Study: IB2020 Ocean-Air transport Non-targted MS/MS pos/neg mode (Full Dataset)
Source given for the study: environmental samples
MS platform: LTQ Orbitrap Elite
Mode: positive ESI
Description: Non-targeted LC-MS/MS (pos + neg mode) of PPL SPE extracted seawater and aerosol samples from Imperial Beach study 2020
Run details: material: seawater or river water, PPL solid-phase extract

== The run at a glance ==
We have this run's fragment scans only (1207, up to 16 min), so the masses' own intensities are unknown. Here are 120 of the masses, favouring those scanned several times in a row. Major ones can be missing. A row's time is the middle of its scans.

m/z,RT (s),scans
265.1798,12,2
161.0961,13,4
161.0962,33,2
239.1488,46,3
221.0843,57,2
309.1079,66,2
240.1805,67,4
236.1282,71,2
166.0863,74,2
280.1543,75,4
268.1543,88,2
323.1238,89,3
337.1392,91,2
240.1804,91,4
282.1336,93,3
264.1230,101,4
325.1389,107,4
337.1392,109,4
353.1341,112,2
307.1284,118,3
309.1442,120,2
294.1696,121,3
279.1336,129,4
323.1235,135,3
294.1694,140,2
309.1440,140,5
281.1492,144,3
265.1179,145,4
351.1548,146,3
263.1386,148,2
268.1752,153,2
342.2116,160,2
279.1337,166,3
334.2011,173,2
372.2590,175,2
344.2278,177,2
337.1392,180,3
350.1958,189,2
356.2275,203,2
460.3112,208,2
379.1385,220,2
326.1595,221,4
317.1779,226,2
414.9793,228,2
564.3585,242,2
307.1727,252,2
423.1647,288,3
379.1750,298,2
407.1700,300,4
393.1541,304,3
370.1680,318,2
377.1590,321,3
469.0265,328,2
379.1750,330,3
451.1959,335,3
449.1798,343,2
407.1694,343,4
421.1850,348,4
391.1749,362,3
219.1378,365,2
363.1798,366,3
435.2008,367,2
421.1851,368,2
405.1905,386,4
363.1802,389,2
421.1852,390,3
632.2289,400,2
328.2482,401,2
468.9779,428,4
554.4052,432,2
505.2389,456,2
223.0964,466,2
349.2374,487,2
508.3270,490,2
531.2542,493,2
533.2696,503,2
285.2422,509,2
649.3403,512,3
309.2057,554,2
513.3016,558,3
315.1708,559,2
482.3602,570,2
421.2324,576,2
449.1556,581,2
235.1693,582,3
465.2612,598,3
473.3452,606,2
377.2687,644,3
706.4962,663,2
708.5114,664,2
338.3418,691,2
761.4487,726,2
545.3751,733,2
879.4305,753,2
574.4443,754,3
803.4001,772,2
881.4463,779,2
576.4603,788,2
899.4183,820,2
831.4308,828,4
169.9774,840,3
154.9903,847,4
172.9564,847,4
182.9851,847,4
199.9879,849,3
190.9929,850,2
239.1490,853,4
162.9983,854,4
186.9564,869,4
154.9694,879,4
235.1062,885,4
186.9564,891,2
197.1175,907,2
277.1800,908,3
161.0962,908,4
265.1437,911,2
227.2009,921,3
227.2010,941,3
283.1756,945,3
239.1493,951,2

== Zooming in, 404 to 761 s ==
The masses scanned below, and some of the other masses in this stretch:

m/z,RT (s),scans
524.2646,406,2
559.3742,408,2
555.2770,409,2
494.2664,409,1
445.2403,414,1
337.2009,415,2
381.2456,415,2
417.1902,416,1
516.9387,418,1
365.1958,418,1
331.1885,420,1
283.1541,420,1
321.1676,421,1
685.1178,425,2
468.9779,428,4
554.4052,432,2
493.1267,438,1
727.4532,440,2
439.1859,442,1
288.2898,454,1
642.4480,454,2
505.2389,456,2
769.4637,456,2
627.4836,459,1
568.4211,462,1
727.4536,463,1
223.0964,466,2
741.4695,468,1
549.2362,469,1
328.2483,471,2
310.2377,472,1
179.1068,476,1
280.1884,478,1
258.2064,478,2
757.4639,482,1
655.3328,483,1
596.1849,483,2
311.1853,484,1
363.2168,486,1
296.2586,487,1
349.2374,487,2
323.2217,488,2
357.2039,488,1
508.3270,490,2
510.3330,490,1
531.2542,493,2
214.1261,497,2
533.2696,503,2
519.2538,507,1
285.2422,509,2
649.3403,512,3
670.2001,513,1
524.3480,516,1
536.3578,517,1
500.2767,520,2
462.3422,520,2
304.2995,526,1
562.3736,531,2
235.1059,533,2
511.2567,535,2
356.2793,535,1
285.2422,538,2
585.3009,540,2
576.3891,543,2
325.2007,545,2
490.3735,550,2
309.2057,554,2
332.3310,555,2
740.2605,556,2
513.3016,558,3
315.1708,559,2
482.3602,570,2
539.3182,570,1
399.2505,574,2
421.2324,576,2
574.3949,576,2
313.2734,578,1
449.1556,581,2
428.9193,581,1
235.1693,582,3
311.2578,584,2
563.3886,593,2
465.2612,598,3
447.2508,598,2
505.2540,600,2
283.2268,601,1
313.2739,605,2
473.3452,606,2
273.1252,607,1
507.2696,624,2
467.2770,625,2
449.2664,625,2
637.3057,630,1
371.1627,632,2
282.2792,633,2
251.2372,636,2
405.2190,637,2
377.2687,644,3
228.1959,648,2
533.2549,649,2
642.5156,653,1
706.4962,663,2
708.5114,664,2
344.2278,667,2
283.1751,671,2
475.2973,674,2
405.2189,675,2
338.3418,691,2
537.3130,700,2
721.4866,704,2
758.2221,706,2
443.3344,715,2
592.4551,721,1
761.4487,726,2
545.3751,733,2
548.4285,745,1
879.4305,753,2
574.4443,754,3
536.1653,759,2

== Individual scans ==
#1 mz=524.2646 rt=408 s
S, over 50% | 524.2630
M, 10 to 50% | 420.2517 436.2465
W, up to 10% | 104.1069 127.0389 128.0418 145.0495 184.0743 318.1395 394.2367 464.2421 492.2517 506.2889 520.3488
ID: Tentative composition C30H38NO7+. Estimated probability 0.69.
Fragment ions:
- 104.1069 C5H14NO+
- 127.0389 C6H7O3+
- 145.0495 C6H9O4+
- 394.2367 C25H32NO3+
- 420.2517 C27H34NO3+
- 436.2465 C27H34NO4+ (C3H4O3 lost)
- 464.2421 C28H34NO5+ (C2H4O2 lost)
- 524.2630 C30H38NO7+ precursor

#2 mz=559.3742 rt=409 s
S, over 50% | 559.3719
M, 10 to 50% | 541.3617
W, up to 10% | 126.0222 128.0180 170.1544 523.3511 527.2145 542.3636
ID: Tentative composition C32H51N2O6+. Estimated probability 0.57.
Ranked candidates for C32H50N2O6 [M+H]+:
- 12% CC1CC(C)CC(C)C(O)C(C#N)=CC=CCC(C2CCCC2C(=O)N2CCOCC2)OC(=O)CC(O)C(C)C1
- 4% CC1(C)CC(C(CC(=O)O)NC(=O)CON=C2C=C3CCC4C(CCC5(C)C4CCC5(C)O)C3(C)CC2)CCO1
- 84% other
Fragment ions:
- 541.3617 C32H49N2O5+ (H2O lost)
- 559.3719 C32H51N2O6+ precursor

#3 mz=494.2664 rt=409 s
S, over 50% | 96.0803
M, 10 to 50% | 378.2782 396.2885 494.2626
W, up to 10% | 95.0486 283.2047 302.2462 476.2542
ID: Precursor loses H3PO4 to 396.2885. By mass alone: 96.0803 C6H10N+, 95.0486 C6H7O+. Formula candidates: C27H41ClNO5+, score 0.09. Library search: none.

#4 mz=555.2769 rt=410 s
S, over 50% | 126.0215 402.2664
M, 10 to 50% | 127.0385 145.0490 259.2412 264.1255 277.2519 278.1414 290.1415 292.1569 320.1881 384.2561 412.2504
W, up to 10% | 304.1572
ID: C24H47N2O8S2+; most likely C24H46N2O8S2 as [M+H]+. No structure assigned. Estimated probability 0.74.
Fragment ions:
- 126.0215 C2H8NO3S+
- 127.0385 C6H7O3+
- 145.0490 C6H9O4+
- 259.2412 C19H31+
- 264.1255 C11H22NO4S+
- 277.2519 C19H33O+
- 278.1414 C12H24NO4S+
- 290.1415 C13H24NO4S+
- 292.1569 C13H26NO4S+
- 304.1572 C14H26NO4S+
- 320.1881 C15H30NO4S+
- 402.2664 C21H40NO4S+
- 412.2504 C22H38NO4S+

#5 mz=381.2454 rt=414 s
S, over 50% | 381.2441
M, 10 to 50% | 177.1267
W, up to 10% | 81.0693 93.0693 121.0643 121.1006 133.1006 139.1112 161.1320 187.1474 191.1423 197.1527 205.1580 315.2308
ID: Formula candidates: C22H37O3S+, score 0.69. If C22H37O3S+: assigned product ions: 315.2308 C21H31O2+, 205.1580 C14H21O+, 197.1527 C12H21O2+, 191.1423 C13H19O+, 187.1474 C14H19+, 177.1267 C12H17O+, 161.1320 C12H17+, 139.1112 C9H15O+, 133.1006 C10H13+, 121.1006 C9H13+, 121.0643 C8H9O+, 93.0693 C7H9+, 81.0693 C6H9+. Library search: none.

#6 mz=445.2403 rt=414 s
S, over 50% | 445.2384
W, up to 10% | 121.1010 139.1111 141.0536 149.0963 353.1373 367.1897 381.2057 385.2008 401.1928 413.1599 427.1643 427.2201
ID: Tentative composition C20H38NaO9+. Another ion of the same compound would help confirm this.

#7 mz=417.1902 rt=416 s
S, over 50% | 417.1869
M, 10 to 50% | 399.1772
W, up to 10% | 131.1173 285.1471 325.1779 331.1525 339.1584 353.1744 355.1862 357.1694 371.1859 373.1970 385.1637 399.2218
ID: Tentative composition C23H29O7+. This scan alone may not settle the call. Estimated probability 0.79.
Fragment ions:
- 285.1471 C18H21O3+
- 325.1779 C21H25O3+ (C2H4O4 lost)
- 331.1525 C19H23O5+ (C4H6O2 lost)
- 339.1584 C21H23O4+ (C2H6O3 lost)
- 353.1744 C22H25O4+ (CH2O2 + H2O lost)
- 357.1694 C21H25O5+ (C2H4O2 lost)
- 385.1637 C22H25O6+ (CH4O lost)
- 399.1772 C23H27O6+ (H2O lost)
- 417.1869 C23H29O7+ precursor

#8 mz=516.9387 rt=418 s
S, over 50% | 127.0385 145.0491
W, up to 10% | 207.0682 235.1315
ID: By mass alone: 145.0491 C6H9O4+, 127.0385 C6H7O3+. No confident formula. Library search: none.

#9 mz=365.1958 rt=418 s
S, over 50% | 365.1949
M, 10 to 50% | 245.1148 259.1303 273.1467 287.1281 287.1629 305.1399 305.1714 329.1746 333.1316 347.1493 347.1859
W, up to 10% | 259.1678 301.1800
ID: Ion formula C20H29O6+; adduct and structure open. This scan alone may not settle the call.

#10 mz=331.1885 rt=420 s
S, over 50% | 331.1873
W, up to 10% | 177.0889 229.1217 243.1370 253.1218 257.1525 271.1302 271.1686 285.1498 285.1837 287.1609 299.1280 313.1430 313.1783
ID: Tentative composition C20H27O4+. Estimated probability 0.79.
Fragment ions:
- 229.1217 C15H17O2+
- 243.1370 C16H19O2+ (C4H8O2 lost)
- 253.1218 C17H17O2+
- 257.1525 C17H21O2+ (C3H6O2 lost)
- 271.1686 C18H23O2+ (C2H4O2 lost)
- 285.1837 C19H25O2+ (CH2O2 lost)
- 313.1783 C20H25O3+ (H2O lost)
- 331.1873 C20H27O4+ precursor

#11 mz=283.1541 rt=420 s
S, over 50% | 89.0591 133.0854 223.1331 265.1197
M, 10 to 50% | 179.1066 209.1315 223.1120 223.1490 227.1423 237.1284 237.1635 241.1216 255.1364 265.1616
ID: C15H23O5+; most likely C15H22O5 as [M+H]+. No structure assigned.

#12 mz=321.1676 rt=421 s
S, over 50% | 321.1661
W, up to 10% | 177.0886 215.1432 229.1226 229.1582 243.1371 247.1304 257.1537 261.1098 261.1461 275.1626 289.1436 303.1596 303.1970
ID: Tentative composition C16H26NaO5+. This scan alone may not settle the call.

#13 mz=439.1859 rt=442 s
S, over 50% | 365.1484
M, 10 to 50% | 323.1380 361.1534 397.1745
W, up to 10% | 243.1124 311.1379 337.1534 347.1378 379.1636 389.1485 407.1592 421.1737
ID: C24H27N2O6+; most likely C24H26N2O6 as [M+H]+. No structure assigned. Estimated probability 0.88.
Fragment ions:
- 243.1124 C14H15N2O2+
- 323.1380 C19H19N2O3+
- 337.1534 C20H21N2O3+
- 347.1378 C21H19N2O3+ (C3H8O3 lost)
- 361.1534 C22H21N2O3+ (C2H6O3 lost)
- 365.1484 C21H21N2O4+ (C3H6O2 lost)
- 379.1636 C22H23N2O4+ (C2H4O2 lost)
- 389.1485 C23H21N2O4+
- 397.1745 C22H25N2O5+ (C2H2O lost)
- 407.1592 C23H23N2O5+ (CH4O lost)
- 421.1737 C24H25N2O5+ (H2O lost)

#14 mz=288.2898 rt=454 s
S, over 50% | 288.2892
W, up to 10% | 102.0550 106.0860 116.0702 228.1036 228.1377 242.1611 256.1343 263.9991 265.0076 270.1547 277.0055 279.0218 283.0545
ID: Ion formula C17H38NO2+; adduct and structure open.

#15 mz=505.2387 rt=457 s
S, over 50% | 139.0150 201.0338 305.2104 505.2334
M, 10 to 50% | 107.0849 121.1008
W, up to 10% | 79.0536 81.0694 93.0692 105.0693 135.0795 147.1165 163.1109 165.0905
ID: By mass alone: 165.0905 C10H13O2+, 163.1109 C11H15O+, 147.1165 C11H15+, 135.0795 C9H11O+, 121.1008 C9H13+, 107.0849 C8H11+, 105.0693 C8H9+, 93.0692 C7H9+, 81.0694 C6H9+, 79.0536 C6H7+. No confident formula. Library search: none.

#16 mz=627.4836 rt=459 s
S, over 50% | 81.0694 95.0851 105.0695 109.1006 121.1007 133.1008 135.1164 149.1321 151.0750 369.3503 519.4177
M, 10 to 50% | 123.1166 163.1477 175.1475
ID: C36H67O8+; most likely C36H66O8 as [M+H]+. No structure assigned. Estimated probability 0.82.
Fragment ions:
- 81.0694 C6H9+
- 95.0851 C7H11+
- 105.0695 C8H9+
- 109.1006 C8H13+
- 121.1007 C9H13+
- 123.1166 C9H15+
- 133.1008 C10H13+
- 135.1164 C10H15+
- 149.1321 C11H17+
- 151.0750 C9H11O2+
- 163.1477 C12H19+
- 175.1475 C13H19+

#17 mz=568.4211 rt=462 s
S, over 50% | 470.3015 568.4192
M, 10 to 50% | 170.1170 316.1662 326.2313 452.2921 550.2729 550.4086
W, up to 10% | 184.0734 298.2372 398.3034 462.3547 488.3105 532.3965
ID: Tentative composition C32H58NO7+. This scan alone may not settle the call.

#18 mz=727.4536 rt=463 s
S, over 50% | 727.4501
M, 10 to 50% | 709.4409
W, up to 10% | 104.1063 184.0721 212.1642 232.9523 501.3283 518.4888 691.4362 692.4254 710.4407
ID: C41H63N2O9+; most likely C41H62N2O9 as [M+H]+. No structure assigned. Estimated probability 0.76.
Fragment ions:
- 104.1063 C5H14NO+
- 212.1642 C12H22NO2+
- 501.3283 C29H45N2O5+
- 709.4409 C41H61N2O8+ (H2O lost)
- 727.4501 C41H63N2O9+ precursor

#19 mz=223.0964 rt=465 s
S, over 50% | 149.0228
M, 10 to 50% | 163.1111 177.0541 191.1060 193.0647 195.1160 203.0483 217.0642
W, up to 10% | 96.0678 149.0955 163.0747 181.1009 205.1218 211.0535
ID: Tentatively Diethyl phthalate, CCOC(=O)c1ccccc1C(=O)OCC (C12H14O4, [M+H]+). Estimated probability 0.64.
Ranked candidates for C12H14O4 [M+H]+:
- 64% Diethyl phthalate, CCOC(=O)c1ccccc1C(=O)OCC
- 36% other
Fragment ions:
- 149.0228 C8H5O3+ (C4H10O lost)
- 149.0955 C10H13O+ (C2H2O3 lost)
- 163.0747 C10H11O2+ (C2H4O2 lost)
- 177.0541 C10H9O3+ (C2H6O lost)

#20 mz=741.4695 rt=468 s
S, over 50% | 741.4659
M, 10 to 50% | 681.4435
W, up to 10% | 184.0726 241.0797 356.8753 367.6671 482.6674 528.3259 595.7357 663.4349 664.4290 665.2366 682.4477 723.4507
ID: Tentative composition C45H66NaO7+. This scan alone may not settle the call. Estimated probability 0.76.
Fragment ions:
- 663.4349 C43H60NaO4+ (C2H6O3 lost)
- 681.4435 C43H62NaO5+ (C2H4O2 lost)
- 741.4659 C45H66NaO7+ precursor

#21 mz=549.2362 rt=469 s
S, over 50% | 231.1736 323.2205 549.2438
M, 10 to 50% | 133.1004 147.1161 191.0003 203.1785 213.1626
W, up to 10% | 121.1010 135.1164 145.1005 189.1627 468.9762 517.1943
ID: By mass alone: 147.1161 C11H15+, 145.1005 C11H13+, 135.1164 C10H15+, 133.1004 C10H13+, 121.1010 C9H13+. No confident formula. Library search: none.

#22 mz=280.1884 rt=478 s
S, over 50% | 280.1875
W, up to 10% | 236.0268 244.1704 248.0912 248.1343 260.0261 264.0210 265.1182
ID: Ion formula C14H27NNaO3+; adduct and structure open. Another ion of the same compound would help confirm this.

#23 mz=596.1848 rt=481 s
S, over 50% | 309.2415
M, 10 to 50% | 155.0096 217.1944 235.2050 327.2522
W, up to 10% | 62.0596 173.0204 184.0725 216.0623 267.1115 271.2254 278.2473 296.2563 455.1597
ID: By mass alone: 62.0596 C2H8NO+. Formula candidates: C22H35N3O14P+, score 0.08. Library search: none.

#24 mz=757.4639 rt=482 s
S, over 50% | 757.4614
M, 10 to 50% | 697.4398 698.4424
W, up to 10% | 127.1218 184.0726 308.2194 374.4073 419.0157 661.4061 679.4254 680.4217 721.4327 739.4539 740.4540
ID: Tentative composition C42H65N2O10+. This scan alone may not settle the call. Estimated probability 0.86.
Fragment ions:
- 127.1218 C7H15N2+
- 661.4061 C41H57O7+
- 679.4254 C37H61NO10+•
- 697.4398 C40H61N2O8+ (C2H4O2 lost)
- 757.4614 C42H65N2O10+ precursor

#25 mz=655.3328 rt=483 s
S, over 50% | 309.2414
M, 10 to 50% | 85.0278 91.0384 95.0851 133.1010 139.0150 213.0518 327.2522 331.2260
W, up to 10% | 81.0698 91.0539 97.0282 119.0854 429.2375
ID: Tentative composition C33H51O13+.
Fragment ions:
- 81.0698 C6H9+
- 85.0278 C4H5O2+
- 91.0384 C3H7O3+
- 91.0539 C7H7+
- 95.0851 C7H11+
- 97.0282 C5H5O2+
- 119.0854 C9H11+
- 133.1010 C10H13+
- 309.2414 C19H33O3+
- 327.2522 C19H35O4+
- 331.2260 C21H31O3+

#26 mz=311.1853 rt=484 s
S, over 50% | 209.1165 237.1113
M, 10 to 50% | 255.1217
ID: C17H27O5+; most likely C17H26O5 as [M+H]+. No structure assigned. Estimated probability 0.83.
Fragment ions:
- 209.1165 C12H17O3+
- 237.1113 C13H17O4+ (C4H10O lost)
- 255.1217 C13H19O5+ (C4H8 lost)

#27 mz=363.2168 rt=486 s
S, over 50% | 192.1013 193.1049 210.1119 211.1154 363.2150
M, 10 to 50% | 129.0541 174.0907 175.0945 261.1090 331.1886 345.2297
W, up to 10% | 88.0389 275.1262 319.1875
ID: Ion formula C21H31O5+; adduct and structure open. This scan alone may not settle the call. Much of the strong signal is not assigned to this ion.

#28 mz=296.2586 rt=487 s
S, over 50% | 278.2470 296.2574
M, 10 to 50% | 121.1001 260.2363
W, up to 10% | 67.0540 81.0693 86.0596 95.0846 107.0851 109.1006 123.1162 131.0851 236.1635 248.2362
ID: A weak lead: SPB 18:3;O2, C18H33NO2, [M+H]+. Estimated probability 0.69.
Fragment ions:
- 67.0540 C5H7+
- 81.0693 C6H9+
- 86.0596 C4H8NO+
- 95.0846 C7H11+
- 107.0851 C8H11+
- 109.1006 C8H13+
- 121.1001 C9H13+
- 123.1162 C9H15+
- 131.0851 C10H11+
- 248.2362 C17H30N+ (CH4O2 lost)
- 260.2363 C18H30N+ (2 H2O lost)
- 278.2470 C18H32NO+ (H2O lost)
- 296.2574 C18H34NO2+ precursor

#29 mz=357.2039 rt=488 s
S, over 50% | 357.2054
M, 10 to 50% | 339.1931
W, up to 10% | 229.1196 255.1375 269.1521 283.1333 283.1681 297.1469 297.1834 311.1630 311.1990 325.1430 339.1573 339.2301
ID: Precursor loses H2O to 339.1931. No confident formula. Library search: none.

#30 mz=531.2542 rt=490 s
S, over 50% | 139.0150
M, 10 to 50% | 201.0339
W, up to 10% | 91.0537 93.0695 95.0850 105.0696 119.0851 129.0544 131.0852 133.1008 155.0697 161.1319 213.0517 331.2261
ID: By mass alone: 161.1319 C12H17+, 155.0697 C8H11O3+, 119.0851 C9H11+, 91.0537 C7H7+. No confident formula. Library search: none.

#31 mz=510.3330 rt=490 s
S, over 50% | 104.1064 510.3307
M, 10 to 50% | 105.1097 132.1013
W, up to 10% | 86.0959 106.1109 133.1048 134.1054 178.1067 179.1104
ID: [M+H]+ of C28H45NO7; a weak lead is CCC=CCC=CCC=CCC=CCC=CCC(=O)OCC(O)COC(OCC[N+](C)(C)C)C(=O)[O-] or something close to it. The selected precursor is its M+2 isotope peak. Estimated probability 0.55.

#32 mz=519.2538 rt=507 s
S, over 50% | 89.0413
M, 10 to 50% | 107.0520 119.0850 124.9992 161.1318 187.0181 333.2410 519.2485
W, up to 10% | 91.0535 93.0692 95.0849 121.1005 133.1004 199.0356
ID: Tentative composition C25H44O7PS+. Estimated probability 0.58.
Fragment ions:
- 89.0413 C4H9S+
- 91.0535 C7H7+
- 93.0692 C7H9+
- 95.0849 C7H11+
- 107.0520 C4H11OS+
- 119.0850 C9H11+
- 121.1005 C9H13+
- 124.9992 C2H6O4P+
- 133.1004 C10H13+
- 161.1318 C12H17+
- 187.0181 C4H12O4PS+
- 199.0356 C5H12O6P+
- 333.2410 C21H33O3+
- 519.2485 C25H44O7PS+ precursor

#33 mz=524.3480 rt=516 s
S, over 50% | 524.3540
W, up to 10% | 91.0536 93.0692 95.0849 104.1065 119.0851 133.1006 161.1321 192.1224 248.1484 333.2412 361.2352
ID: By mass alone: 161.1321 C12H17+, 133.1006 C10H13+, 119.0851 C9H11+, 104.1065 C5H14NO+, 95.0849 C7H11+, 93.0692 C7H9+, 91.0536 C7H7+. Often a marker: 104.1065 (choline); isomers are possible. Formula candidates: C31H46N3O4+, score 0.40. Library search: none.

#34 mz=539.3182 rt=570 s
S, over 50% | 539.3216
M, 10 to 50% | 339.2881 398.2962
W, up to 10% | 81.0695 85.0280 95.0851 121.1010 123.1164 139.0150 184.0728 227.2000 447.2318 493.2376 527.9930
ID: Precursor loses C2H8NO4P to 398.2962. By mass alone: 123.1164 C9H15+, 121.1010 C9H13+, 95.0851 C7H11+, 85.0280 C4H5O2+, 81.0695 C6H9+. No confident formula. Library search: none.

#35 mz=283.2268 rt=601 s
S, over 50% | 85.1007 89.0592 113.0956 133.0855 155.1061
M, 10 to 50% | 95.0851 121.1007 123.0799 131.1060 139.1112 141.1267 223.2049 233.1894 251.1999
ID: Tentative composition C17H31O3+. Estimated probability 0.87.
Ranked candidates for C17H30O3 [M+H]+:
- 29% 6-Oxabicyclo[3.1.0]hexane-2-undecanoic acid methyl ester, COC(=O)CCCCCCCCCCC1CCC2OC12
- 6% methyl 2-(cyclohexylmethyl)-5-ethyl-3-oxoheptanoate, CCC(CC)CC(=O)C(CC1CCCCC1)C(=O)OC
- 4% 3-oxo-2-pentylcyclopentane-1-hexanoic acid methyl ester, CCCCCC1C(=O)CCC1CCCCCC(=O)OC
- 61% other
Fragment ions:
- 85.1007 C6H13+
- 95.0851 C7H11+
- 113.0956 C7H13O+
- 121.1007 C9H13+
- 123.0799 C8H11O+
- 131.1060 C7H15O2+
- 139.1112 C9H15O+
- 141.1267 C9H17O+
- 155.1061 C9H15O2+
- 223.2049 C15H27O+ (C2H4O2 lost)
- 233.1894 C16H25O+
- 251.1999 C16H27O2+ (CH4O lost)

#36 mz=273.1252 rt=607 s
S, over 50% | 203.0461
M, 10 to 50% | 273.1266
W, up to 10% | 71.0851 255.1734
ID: By mass alone: 71.0851 C5H11+. Formula candidates: C13H22O4P+, score 0.17. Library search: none.

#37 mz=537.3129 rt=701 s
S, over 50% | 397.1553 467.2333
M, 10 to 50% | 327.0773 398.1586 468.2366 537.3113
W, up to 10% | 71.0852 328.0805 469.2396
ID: [M+H]+ of C33H45O4P; a weak lead is tris[4-(2-methylbutan-2-yl)phenyl] phosphate, CCC(C)(C)c1ccc(OP(=O)(Oc2ccc(C(C)(C)CC)cc2)Oc2ccc(C(C)(C)CC)cc2)cc1 or something close to it. Estimated probability 0.50.
Ranked candidates for C33H45O4P [M+H]+:
- 42% tris[4-(2-methylbutan-2-yl)phenyl] phosphate, CCC(C)(C)c1ccc(OP(=O)(Oc2ccc(C(C)(C)CC)cc2)Oc2ccc(C(C)(C)CC)cc2)cc1
- 10% tris[2-(2-methylbutan-2-yl)phenyl] phosphate, CCC(C)(C)c1ccccc1OP(=O)(Oc1ccccc1C(C)(C)CC)Oc1ccccc1C(C)(C)CC
- 48% other
Fragment ions:
- 71.0852 C5H11+
- 327.0773 C18H16O4P+
- 397.1553 C23H26O4P+
- 467.2333 C28H36O4P+ (C5H10 lost)
- 537.3113 C33H46O4P+ precursor

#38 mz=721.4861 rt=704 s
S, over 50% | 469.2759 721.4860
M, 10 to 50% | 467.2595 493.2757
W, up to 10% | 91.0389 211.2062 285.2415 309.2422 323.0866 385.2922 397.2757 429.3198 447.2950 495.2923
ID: No confident formula. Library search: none.

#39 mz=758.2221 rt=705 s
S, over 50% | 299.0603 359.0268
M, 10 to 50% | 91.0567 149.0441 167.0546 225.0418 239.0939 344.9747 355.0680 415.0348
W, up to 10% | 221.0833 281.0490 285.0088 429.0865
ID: Reads as siloxane background ion. Estimated probability 0.95.

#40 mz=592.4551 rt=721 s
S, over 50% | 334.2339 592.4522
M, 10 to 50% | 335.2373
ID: C33H63NNaO6+; most likely C33H63NO6 as [M+Na]+. No structure assigned. Estimated probability 0.90. Class: Carboxylic acids and derivatives.
Ranked candidates for C33H63NO6 [M+Na]+:
- 12% CC(C)CCCCCCCCCCC(CC(=O)NCC(=O)O)OC(=O)CC(O)CCCCCCCCCC(C)C (in silico)
- 5% COC(=O)CNC(=O)CC(CCCCCCCCCC(C)C)OC(=O)CC(O)CCCCCCCCCC(C)C (in silico)
- 83% other
Fragment ions:
- 334.2339 C18H33NNaO3+
- 592.4522 C33H63NNaO6+ precursor

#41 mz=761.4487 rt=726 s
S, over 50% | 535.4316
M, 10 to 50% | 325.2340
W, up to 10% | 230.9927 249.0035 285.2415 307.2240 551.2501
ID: A weak lead: SQDG 28:0, C37H70O12S, [M+Na]+. Estimated probability 0.68.
Fragment ions:
- 230.9927 C6H8NaO6S+
- 249.0035 C6H10NaO7S+
- 285.2415 C17H33O3+
- 307.2240 C17H32NaO3+
- 325.2340 C17H34NaO4+
- 551.2501 C25H43O11S+

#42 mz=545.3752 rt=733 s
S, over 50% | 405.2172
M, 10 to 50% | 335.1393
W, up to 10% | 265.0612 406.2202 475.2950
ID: C33H54O4P+; most likely C33H53O4P as [M+H]+. No structure assigned. Estimated probability 0.85.
Ranked candidates for C33H53O4P [M+H]+:
- 17% CCC(C)(C)c1ccc(OP(=O)(OC)Oc2ccc(C(C)(C)CC)cc2C(C)(C)CC)c(C(C)(C)CC)c1 (in silico)
- 83% other
Fragment ions:
- 265.0612 C13H14O4P+
- 335.1393 C18H24O4P+
- 405.2172 C23H34O4P+
- 475.2950 C28H44O4P+ (C5H10 lost)

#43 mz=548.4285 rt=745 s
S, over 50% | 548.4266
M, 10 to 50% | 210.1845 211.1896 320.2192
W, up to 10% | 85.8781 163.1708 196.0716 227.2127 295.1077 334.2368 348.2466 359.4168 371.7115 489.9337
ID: Tentative composition C31H59NNaO5+. This scan alone may not settle the call.

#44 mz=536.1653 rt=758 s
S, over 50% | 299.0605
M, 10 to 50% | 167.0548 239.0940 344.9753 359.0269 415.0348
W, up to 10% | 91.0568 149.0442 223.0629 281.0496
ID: Reads as siloxane background ion. Estimated probability 0.95.

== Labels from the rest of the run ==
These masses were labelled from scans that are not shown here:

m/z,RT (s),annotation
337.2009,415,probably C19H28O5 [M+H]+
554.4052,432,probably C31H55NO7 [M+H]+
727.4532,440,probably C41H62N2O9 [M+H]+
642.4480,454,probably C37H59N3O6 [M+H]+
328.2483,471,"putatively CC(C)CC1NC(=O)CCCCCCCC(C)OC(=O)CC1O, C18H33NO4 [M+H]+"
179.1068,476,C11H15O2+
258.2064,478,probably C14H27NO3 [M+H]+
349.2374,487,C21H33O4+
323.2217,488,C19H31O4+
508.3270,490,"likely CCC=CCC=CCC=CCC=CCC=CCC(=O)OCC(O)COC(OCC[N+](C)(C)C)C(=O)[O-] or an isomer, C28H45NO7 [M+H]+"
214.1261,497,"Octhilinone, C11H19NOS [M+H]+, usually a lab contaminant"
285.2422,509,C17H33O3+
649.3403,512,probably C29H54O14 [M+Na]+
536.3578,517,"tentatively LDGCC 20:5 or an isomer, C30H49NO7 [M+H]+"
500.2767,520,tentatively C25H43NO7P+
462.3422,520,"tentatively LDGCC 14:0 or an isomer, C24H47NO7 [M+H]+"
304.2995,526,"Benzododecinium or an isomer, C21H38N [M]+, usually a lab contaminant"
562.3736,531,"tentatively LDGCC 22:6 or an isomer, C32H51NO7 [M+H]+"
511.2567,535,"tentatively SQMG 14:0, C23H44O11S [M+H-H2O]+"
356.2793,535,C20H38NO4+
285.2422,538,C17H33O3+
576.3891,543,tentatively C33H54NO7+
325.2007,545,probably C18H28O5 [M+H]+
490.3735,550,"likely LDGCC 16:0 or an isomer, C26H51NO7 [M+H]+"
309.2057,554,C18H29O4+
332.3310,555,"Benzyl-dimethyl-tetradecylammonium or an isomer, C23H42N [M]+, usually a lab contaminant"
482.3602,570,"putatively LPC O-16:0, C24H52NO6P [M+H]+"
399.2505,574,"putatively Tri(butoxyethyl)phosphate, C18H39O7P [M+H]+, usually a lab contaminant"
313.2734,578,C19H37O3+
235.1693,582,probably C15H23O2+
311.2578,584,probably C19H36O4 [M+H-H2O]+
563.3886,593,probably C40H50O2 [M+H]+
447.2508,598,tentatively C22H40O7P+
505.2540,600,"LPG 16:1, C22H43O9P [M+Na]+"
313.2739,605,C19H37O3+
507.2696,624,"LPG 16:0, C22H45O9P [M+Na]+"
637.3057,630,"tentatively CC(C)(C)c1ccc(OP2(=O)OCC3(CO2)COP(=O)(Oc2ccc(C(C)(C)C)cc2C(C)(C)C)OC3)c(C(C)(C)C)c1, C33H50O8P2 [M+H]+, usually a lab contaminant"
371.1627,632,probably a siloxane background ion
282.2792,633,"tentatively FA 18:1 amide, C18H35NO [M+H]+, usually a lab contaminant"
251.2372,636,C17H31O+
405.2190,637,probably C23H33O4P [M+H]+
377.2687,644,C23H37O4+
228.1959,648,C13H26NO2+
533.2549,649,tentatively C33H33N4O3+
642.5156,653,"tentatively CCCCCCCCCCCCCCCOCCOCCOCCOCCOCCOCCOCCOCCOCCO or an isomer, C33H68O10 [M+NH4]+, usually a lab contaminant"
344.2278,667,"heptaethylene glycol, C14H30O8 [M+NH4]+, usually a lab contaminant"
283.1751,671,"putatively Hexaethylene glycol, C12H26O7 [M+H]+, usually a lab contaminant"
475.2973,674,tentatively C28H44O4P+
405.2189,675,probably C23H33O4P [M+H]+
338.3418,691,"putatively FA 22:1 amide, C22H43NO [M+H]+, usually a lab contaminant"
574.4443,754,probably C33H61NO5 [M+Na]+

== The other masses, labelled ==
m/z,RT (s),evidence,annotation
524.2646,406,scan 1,tentatively C30H38NO7+
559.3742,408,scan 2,tentatively C32H51N2O6+
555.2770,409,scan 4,probably C24H46N2O8S2 [M+H]+
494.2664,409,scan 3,unknown
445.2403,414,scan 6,tentatively C20H38NaO9+
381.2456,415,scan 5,unknown
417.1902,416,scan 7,tentatively C23H29O7+
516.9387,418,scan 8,unknown
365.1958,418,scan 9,probably C20H29O6+
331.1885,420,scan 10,tentatively C20H27O4+
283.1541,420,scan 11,probably C15H22O5 [M+H]+
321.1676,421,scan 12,tentatively C16H26NaO5+
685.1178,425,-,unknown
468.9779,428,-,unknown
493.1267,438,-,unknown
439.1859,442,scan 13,probably C24H26N2O6 [M+H]+
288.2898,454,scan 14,probably C17H38NO2+
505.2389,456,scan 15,unknown
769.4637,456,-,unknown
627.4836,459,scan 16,probably C36H66O8 [M+H]+
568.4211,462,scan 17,tentatively C32H58NO7+
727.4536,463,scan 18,probably C41H62N2O9 [M+H]+
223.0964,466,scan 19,"tentatively Diethyl phthalate, C12H14O4 [M+H]+, usually a lab contaminant"
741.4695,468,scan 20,tentatively C45H66NaO7+
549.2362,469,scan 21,unknown
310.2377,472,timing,probably [M+H-H2O]+ of the molecule that gives 328.2483 (putatively CC(C)CC1NC(=O)CCCCCCCC(C)OC(=O)CC1O)
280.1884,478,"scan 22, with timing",probably [M+Na]+ of the molecule that gives 258.2064 (C14H27NO3)
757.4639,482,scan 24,tentatively C42H65N2O10+
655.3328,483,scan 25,tentatively C33H51O13+
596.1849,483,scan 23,unknown
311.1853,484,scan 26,probably C17H26O5 [M+H]+
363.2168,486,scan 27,probably C21H31O5+ (the spectrum may be mixed)
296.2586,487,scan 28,"tentatively SPB 18:3;O2, C18H33NO2 [M+H]+"
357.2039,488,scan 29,unknown
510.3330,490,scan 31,perhaps an isotope peak of C28H46NO7+
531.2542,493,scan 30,unknown
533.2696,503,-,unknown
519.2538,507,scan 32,tentatively C25H44O7PS+
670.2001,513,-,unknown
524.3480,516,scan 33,unknown
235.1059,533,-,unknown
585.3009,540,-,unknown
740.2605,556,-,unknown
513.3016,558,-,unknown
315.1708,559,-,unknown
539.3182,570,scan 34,unknown
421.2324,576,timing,"probably [M+Na]+ of the molecule that gives 399.2505 (putatively Tri(butoxyethyl)phosphate), usually a lab contaminant"
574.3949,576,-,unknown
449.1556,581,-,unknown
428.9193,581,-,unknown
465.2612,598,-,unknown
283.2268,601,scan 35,tentatively C17H31O3+
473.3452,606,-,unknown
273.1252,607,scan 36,unknown
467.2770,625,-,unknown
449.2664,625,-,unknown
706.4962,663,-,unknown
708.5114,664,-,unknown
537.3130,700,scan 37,"tentatively tris[4-(2-methylbutan-2-yl)phenyl] phosphate or an isomer, C33H45O4P [M+H]+, usually a lab contaminant"
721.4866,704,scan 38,unknown
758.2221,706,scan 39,probably a siloxane background ion
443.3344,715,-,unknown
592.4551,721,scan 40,probably C33H63NO6 [M+Na]+
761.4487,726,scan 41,"tentatively SQDG 28:0, C37H70O12S [M+Na]+"
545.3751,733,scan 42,probably C33H53O4P [M+H]+
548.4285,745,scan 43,tentatively C31H59NNaO5+
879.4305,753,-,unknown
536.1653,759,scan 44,probably a siloxane background ion

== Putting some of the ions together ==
- At 471 s, 2 masses probably come from one molecule, putatively CC(C)CC1NC(=O)CCCCCCCC(C)OC(=O)CC1O (C18H33NO4): 328.2483 [M+H]+ and 310.2377 [M+H-H2O]+.
- At 478 s, 2 masses probably come from one molecule, C14H27NO3: 258.2064 [M+H]+ and 280.1884 [M+Na]+.
- At 574 s, 2 masses probably come from one molecule, putatively Tri(butoxyethyl)phosphate (C18H39O7P), usually a lab contaminant: 399.2505 [M+H]+ and 421.2324 [M+Na]+.